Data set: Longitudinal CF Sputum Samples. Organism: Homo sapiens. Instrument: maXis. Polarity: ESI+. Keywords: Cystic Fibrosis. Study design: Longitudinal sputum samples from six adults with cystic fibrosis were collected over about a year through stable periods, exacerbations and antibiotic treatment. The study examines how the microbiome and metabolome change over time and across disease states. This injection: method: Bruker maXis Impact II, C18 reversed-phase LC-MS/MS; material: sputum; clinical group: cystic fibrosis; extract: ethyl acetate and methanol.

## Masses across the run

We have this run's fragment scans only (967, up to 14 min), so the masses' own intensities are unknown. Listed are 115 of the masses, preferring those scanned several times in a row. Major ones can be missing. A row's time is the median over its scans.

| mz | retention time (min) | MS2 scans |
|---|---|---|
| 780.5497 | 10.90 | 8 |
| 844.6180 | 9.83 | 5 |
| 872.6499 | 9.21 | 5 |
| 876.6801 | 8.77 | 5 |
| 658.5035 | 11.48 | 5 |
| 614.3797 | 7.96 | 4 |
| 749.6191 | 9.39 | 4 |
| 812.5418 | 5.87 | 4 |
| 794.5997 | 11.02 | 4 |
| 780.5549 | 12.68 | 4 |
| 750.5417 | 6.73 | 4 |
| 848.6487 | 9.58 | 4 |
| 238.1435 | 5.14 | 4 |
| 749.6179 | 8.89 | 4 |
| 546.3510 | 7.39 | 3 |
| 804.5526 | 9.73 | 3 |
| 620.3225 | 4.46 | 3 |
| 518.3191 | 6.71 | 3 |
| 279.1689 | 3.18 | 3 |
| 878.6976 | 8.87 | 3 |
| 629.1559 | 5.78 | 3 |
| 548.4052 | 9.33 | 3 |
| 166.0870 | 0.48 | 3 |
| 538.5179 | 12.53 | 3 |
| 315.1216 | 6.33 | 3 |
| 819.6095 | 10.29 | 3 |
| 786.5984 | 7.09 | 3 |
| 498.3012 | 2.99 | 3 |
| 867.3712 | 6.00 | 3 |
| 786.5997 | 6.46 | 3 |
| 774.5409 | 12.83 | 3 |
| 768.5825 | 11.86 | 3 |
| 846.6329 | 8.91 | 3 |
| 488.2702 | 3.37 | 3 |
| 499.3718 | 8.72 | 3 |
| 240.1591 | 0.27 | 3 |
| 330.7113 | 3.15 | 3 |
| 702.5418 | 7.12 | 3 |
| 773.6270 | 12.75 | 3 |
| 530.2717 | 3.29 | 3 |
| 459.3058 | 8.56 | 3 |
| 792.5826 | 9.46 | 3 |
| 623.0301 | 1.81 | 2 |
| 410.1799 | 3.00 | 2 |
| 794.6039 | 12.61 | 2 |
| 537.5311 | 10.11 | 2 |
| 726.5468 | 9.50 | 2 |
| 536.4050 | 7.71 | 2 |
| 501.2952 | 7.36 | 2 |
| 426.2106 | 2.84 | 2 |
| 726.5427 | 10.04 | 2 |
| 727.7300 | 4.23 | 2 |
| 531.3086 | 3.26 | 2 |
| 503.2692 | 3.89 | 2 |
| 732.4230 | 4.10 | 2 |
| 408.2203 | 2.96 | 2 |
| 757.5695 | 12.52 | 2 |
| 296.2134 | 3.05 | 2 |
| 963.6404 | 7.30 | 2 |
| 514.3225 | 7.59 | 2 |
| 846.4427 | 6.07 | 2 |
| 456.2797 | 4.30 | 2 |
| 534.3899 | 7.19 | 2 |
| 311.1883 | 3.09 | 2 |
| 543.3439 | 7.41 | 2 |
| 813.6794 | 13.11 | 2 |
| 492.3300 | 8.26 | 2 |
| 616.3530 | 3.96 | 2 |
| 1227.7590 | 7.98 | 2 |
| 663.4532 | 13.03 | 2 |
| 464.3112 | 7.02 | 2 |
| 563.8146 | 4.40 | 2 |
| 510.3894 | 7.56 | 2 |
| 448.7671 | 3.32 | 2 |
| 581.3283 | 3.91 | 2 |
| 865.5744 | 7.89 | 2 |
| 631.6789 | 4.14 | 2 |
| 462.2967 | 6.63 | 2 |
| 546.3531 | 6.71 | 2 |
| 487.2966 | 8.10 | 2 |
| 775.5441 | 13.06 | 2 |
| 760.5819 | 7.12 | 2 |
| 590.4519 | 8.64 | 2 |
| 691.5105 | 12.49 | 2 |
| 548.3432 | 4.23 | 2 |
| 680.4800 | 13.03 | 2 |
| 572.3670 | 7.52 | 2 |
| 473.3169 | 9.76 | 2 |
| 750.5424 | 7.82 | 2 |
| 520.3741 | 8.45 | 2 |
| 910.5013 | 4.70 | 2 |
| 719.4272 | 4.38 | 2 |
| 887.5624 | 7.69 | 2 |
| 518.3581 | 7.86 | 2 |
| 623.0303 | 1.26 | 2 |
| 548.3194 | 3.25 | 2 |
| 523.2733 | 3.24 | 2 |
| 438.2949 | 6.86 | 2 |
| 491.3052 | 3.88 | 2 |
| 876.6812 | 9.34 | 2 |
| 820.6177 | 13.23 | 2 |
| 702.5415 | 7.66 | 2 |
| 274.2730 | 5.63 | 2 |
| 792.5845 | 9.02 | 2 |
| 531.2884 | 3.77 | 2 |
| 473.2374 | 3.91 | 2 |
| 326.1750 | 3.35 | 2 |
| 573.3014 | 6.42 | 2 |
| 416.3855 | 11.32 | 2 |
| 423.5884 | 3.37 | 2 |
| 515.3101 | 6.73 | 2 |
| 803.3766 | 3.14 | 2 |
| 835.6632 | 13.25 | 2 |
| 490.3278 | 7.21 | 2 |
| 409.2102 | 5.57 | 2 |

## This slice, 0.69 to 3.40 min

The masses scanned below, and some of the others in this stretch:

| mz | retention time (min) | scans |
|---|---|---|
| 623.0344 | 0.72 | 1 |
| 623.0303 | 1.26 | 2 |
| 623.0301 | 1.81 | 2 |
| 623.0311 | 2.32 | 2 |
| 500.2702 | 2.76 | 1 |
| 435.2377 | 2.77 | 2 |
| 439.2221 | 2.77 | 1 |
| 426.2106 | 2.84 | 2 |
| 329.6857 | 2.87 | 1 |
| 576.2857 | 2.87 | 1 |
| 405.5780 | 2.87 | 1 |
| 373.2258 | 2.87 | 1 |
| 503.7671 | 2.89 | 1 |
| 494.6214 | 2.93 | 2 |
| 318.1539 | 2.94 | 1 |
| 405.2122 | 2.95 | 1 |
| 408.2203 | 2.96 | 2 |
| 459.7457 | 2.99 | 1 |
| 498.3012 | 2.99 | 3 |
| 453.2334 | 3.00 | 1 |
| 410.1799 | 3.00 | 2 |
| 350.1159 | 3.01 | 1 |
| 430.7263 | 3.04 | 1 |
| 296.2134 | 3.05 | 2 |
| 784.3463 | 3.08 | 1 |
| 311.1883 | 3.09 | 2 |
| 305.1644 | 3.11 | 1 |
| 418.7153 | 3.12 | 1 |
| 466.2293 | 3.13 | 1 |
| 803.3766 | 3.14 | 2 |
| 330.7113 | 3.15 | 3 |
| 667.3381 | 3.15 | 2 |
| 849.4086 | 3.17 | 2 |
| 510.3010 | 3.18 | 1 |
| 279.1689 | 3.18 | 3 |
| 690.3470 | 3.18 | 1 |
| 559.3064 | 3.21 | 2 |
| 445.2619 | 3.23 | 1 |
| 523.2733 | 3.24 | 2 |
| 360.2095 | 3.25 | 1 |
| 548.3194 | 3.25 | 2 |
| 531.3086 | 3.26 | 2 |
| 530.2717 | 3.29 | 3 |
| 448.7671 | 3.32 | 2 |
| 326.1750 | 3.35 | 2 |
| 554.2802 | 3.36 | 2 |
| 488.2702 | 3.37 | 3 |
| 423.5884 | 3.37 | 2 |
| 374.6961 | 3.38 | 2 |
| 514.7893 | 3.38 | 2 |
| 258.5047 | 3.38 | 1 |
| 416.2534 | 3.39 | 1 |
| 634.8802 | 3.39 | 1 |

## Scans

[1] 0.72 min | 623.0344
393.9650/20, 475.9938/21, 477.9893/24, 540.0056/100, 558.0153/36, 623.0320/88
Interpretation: Formula candidates: C22H23O17S2+, score 0.09.

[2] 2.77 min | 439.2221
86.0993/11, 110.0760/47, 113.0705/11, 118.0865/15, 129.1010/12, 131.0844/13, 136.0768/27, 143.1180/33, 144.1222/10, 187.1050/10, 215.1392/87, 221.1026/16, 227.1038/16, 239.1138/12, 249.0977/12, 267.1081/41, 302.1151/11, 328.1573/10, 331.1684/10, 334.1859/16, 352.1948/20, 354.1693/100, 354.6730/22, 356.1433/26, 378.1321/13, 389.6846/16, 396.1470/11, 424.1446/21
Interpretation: Low-mass fragments fit 118.0865 C5H12NO2+, 113.0705 C5H9N2O+.

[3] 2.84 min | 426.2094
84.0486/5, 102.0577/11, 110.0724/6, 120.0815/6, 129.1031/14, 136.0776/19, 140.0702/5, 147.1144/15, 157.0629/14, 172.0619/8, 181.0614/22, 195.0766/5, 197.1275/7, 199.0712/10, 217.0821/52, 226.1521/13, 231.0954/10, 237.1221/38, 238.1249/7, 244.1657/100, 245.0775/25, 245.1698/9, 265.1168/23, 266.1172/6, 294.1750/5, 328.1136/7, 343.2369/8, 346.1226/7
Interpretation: Tentative composition C22H28N5O4+. A better scan would help confirm this. (p = 0.62).
Assigned peaks: 265.1168 C13H17N2O4+ loss of C9H11N3 | 245.0775 C12H11N3O3+• | 244.1657 C11H22N3O3+ loss of C11H6N2O | 237.1221 C12H17N2O3+ loss of C10H11N3O | 231.0954 C7H13N5O4+• | 226.1521 C6H20N5O4+ | 199.0712 C8H11N2O4+ | 197.1275 C10H17N2O2+ | 195.0766 C9H11N2O3+ | 181.0614 C8H9N2O3+ | 172.0619 C8H6N5+ | 157.0629 C9H7N3+• | 140.0702 C7H10NO2+ | 129.1031 C6H13N2O+ | 120.0815 C8H10N+

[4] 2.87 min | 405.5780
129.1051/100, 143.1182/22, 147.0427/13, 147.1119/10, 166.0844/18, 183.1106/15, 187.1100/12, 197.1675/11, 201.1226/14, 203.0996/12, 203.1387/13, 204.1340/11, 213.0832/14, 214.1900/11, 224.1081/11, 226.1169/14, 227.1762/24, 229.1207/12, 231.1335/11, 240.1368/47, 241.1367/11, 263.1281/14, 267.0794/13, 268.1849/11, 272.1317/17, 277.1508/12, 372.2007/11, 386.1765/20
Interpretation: Low-mass fragments fit 147.1119 C6H15N2O2+, 143.1182 C7H15N2O+.

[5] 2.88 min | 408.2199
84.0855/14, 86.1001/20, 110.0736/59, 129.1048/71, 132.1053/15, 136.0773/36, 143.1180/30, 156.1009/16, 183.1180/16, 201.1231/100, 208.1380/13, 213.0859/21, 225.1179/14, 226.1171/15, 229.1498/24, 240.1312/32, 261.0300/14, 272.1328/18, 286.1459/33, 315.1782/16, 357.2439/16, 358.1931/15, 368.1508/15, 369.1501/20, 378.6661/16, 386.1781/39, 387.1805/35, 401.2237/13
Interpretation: No annotation.

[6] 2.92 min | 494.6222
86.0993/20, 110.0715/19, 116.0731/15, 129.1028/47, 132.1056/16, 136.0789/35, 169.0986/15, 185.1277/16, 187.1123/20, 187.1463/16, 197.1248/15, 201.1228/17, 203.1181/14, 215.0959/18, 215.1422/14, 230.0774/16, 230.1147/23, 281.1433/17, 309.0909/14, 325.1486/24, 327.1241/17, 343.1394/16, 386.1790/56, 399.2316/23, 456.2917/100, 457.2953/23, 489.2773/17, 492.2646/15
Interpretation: Low-mass fragments fit 129.1028 C6H13N2O+.

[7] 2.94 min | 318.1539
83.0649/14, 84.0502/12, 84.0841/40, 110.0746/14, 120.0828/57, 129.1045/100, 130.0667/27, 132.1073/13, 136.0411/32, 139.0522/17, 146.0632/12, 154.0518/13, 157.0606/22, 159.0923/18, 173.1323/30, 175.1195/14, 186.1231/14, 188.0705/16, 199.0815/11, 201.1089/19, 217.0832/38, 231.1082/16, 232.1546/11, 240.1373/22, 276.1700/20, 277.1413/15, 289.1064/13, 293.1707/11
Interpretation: Losses from the precursor: C3H2O3 to 232.1546. Low-mass fragments fit 173.1323 C13H17+.

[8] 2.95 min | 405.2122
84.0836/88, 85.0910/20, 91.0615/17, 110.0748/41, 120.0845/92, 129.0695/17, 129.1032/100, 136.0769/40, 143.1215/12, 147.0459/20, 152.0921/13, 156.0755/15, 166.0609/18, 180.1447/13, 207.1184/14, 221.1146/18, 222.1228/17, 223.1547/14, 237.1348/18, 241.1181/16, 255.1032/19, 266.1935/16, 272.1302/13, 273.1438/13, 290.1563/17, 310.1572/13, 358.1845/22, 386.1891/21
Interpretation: Low-mass fragments fit 129.0695 C10H9+.

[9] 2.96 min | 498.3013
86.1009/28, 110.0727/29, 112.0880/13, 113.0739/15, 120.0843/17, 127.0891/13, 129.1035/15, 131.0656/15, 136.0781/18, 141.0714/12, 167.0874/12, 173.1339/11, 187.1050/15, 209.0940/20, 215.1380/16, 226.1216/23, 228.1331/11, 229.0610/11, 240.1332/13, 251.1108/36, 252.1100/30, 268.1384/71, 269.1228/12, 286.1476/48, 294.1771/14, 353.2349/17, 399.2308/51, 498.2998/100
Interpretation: Likely formula C22H39N7O6 ([M+H]+, ion C22H40N7O6+). A better scan would help confirm this. (p = 0.87).
Assigned peaks: 498.2998 C22H40N7O6+ (precursor) | 399.2308 C17H31N6O5+ loss of C5H9NO | 353.2349 C21H29N4O+ | 294.1771 C10H24N5O5+ | 269.1228 C11H17N4O4+ | 268.1384 C11H18N5O3+ | 240.1332 C11H18N3O3+ | 229.0610 C12H9N2O3+ | 228.1331 C10H18N3O3+ | 226.1216 C15H16NO+ | 215.1380 C10H19N2O3+
Ranked candidates for C22H39N7O6 [M+H]+: CC(C)CC(NC(=O)C(CCCNC(=N)N)NC(=O)C1CCC(=O)N1)C(=O)NC(C(=O)O)C(C)C (in silico), p=0.10 | CCC(C)C(NC(=O)C(CCCNC(=N)N)NC(=O)C1CCC(=O)N1)C(=O)NC(C(=O)O)C(C)C (in silico), p=0.04 | something else, p=0.86

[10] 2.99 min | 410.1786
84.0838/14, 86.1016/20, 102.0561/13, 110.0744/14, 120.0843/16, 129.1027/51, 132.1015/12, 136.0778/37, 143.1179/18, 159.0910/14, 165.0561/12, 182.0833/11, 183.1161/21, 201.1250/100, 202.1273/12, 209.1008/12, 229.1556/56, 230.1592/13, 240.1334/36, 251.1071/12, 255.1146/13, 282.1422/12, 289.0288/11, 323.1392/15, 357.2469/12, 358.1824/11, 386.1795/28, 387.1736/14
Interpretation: Low-mass fragments fit 159.0910 C10H11N2+, 129.1027 C6H13N2O+.

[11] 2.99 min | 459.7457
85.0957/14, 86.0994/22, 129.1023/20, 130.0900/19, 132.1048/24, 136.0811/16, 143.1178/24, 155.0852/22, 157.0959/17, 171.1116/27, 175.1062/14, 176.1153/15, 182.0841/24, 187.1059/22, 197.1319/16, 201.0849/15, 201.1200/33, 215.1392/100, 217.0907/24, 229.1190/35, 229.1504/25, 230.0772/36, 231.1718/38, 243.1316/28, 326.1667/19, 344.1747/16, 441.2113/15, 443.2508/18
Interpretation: Low-mass fragments fit 155.0852 C12H11+.

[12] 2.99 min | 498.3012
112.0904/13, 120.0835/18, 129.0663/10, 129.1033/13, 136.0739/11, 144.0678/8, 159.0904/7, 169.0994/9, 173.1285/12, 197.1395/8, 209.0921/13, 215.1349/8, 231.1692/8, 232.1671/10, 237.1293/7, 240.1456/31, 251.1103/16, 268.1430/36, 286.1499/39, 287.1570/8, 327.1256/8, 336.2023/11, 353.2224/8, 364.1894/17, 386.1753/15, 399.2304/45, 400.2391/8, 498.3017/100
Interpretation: Likely formula C22H39N7O6 ([M+H]+, ion C22H40N7O6+). A better scan would help confirm this. (p = 0.90).
Assigned peaks: 498.3017 C22H40N7O6+ (precursor) | 400.2391 C17H32N6O5+• | 386.1753 C14H24N7O6+ loss of C8H16 | 353.2224 C20H27N5O+• | 336.2023 C16H26N5O3+ loss of C6H14N2O3 | 327.1256 C11H17N7O5+• | 287.1570 C11H21N5O4+• | 286.1499 C11H20N5O4+ | 268.1430 C16H18N3O+ | 251.1103 C6H15N6O5+ | 240.1456 C10H18N5O2+ | 237.1293 C6H17N6O4+ | 231.1692 C11H23N2O3+ | 209.0921 C10H13N2O3+ | 197.1395 C9H17N4O+ | 173.1285 C8H17N2O2+ | 169.0994 C13H13+ | 159.0904 C10H11N2+ | 144.0678 C9H8N2+• | 129.0663 C5H9N2O2+
Ranked candidates for C22H39N7O6 [M+H]+: CC(C)CC(NC(=O)C(CCCNC(=N)N)NC(=O)C1CCC(=O)N1)C(=O)NC(C(=O)O)C(C)C (in silico), p=0.10 | CCC(C)C(NC(=O)C(CCCNC(=N)N)NC(=O)C1CCC(=O)N1)C(=O)NC(C(=O)O)C(C)C (in silico), p=0.04 | something else, p=0.86

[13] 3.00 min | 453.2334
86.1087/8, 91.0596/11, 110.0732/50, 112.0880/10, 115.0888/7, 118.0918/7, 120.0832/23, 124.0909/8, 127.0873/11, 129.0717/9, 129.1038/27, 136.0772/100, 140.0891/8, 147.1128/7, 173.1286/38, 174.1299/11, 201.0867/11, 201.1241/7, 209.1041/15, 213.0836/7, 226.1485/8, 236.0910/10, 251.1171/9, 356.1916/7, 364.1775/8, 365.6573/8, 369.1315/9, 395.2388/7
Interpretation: The ion is C21H33N4O7+. A better scan would help confirm this. Some main peaks are unassigned, so the spectrum may be mixed.

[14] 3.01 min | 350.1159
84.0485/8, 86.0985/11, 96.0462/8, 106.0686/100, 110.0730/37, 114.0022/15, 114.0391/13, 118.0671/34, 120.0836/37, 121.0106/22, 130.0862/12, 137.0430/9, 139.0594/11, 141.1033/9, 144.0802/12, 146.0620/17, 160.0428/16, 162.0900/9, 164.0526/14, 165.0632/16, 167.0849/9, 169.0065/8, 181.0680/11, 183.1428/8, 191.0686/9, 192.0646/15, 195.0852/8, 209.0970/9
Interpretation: Likely Ampicillin, CC1(C)SC2C(NC(=O)C(N)c3ccccc3)C(=O)N2C1C(=O)O or a close isomer (C16H19N3O4S, [M+H]+). (p = 0.78).
Assigned peaks: 192.0646 C10H10NO3+ loss of C6H10N2OS | 181.0680 C10H13OS+ loss of C6H7N3O3 | 169.0065 C6H5N2O2S+ loss of C10H15NO2 | 164.0526 C9H10NS+ loss of C7H10N2O4 | 162.0900 C10H12NO+ loss of C6H8N2O3S | 160.0428 C6H10NO2S+ loss of C10H10N2O2 | 146.0620 C6H12NOS+ | 144.0802 C10H10N+ | 130.0862 C6H12NO2+ | 121.0106 C7H5S+ | 120.0836 C5H14NS+ | 118.0671 C5H12NS+ | 106.0686 C4H12NS+

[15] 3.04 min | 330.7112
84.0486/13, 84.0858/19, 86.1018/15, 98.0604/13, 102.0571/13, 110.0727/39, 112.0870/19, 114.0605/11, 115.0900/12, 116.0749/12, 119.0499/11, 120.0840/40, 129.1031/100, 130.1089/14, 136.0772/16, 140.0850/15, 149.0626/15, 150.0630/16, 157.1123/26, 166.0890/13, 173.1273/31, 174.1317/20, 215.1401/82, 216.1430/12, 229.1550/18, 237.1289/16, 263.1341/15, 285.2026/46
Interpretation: Low-mass fragments fit 129.1031 C6H13N2O+.

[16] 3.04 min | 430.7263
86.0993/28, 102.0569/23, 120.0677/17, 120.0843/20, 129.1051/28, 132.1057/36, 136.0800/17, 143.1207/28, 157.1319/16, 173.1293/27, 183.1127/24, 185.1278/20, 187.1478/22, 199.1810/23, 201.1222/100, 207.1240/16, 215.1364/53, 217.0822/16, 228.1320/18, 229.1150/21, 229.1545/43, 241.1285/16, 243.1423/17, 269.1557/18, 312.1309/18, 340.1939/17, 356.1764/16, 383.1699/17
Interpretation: No confident match or formula.

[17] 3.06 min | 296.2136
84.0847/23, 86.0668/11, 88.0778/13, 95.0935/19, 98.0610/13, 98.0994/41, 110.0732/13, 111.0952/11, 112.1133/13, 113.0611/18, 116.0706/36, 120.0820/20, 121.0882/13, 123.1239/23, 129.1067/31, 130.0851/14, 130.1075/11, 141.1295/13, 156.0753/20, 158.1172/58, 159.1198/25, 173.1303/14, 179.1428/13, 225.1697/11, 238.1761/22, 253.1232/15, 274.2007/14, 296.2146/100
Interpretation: Not annotated.

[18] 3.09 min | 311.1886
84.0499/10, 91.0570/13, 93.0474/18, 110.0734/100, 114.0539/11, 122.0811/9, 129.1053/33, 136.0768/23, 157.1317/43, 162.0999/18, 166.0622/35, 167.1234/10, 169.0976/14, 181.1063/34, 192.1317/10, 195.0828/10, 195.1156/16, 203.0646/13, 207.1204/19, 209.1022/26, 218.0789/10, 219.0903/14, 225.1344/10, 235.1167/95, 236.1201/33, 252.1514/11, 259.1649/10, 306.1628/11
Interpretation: No annotation.

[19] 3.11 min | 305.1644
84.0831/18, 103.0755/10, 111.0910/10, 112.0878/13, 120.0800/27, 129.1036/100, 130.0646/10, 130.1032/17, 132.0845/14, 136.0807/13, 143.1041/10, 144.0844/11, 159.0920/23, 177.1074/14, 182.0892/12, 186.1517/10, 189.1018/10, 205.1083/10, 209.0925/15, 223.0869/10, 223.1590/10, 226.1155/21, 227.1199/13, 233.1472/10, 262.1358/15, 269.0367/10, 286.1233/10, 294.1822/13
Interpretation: Low-mass fragments fit 130.0646 C9H8N+, 111.0910 C6H11N2+.

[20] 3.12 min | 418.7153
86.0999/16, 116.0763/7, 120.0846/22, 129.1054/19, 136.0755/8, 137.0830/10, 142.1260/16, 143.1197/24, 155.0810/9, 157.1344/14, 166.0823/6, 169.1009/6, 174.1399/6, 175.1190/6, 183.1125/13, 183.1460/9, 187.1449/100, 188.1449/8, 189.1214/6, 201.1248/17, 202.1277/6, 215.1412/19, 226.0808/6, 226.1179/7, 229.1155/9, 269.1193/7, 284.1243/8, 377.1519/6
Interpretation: Low-mass fragments fit 169.1009 C13H13+, 157.1344 C8H17N2O+.

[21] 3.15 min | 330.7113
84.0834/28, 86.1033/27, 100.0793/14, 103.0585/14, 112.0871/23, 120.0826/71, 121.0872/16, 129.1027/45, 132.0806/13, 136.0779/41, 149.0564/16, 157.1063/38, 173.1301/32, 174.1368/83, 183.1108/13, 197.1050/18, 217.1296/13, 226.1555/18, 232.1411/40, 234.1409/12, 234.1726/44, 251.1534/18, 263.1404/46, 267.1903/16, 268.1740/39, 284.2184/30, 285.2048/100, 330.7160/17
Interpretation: Low-mass fragments fit 129.1027 C6H13N2O+.

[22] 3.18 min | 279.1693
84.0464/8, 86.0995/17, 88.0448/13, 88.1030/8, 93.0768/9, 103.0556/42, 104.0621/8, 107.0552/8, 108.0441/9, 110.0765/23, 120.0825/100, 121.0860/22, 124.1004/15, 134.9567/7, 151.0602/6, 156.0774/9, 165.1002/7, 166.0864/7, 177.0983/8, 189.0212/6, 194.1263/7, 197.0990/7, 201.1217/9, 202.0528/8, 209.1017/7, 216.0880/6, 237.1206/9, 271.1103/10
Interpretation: The ion is C15H23N2O3+. Some main peaks are unassigned, so the spectrum may be mixed.

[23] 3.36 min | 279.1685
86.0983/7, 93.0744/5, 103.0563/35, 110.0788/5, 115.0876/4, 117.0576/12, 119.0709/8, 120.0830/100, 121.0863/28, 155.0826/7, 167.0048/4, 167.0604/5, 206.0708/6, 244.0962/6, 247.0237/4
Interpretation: The ion is C15H23N2O3+. A better scan would help confirm this. Some main peaks are unassigned, so the spectrum may be mixed.

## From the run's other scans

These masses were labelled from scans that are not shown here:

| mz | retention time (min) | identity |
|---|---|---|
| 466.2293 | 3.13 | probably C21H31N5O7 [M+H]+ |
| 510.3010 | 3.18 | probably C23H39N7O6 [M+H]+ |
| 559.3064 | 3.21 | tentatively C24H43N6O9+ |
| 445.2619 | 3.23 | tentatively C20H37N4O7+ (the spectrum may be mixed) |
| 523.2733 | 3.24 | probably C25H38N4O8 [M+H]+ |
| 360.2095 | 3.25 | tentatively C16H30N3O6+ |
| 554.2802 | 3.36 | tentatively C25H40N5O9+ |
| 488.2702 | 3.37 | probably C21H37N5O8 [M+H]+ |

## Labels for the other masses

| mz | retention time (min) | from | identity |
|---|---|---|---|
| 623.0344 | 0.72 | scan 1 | unlabelled |
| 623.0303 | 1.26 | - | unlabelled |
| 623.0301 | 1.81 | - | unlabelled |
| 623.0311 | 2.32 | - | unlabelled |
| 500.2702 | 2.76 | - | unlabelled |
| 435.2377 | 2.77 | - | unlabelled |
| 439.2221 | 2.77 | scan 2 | unlabelled |
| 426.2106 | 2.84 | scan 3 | tentatively C22H28N5O4+ |
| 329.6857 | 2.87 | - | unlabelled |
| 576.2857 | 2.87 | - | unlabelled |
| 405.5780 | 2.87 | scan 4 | unlabelled |
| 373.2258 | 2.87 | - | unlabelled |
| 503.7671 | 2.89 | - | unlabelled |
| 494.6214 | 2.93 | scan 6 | unlabelled |
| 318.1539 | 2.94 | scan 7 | unlabelled |
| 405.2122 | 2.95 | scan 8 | unlabelled |
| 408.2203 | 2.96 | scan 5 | unlabelled |
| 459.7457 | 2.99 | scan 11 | unlabelled |
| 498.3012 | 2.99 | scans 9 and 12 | probably C22H39N7O6 [M+H]+ |
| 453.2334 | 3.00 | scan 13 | probably C21H33N4O7+ (the spectrum may be mixed) |
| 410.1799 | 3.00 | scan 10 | unlabelled |
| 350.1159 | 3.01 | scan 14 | likely Ampicillin or an isomer, C16H19N3O4S [M+H]+ |
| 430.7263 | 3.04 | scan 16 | unlabelled |
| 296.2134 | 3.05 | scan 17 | unlabelled |
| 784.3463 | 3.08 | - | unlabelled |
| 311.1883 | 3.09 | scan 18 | unlabelled |
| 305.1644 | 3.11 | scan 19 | unlabelled |
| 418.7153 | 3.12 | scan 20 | unlabelled |
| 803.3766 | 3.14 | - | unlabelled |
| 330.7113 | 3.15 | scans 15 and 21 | unlabelled |
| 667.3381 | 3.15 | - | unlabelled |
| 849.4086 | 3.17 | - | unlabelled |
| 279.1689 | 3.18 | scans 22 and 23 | probably C15H23N2O3+ (the spectrum may be mixed) |
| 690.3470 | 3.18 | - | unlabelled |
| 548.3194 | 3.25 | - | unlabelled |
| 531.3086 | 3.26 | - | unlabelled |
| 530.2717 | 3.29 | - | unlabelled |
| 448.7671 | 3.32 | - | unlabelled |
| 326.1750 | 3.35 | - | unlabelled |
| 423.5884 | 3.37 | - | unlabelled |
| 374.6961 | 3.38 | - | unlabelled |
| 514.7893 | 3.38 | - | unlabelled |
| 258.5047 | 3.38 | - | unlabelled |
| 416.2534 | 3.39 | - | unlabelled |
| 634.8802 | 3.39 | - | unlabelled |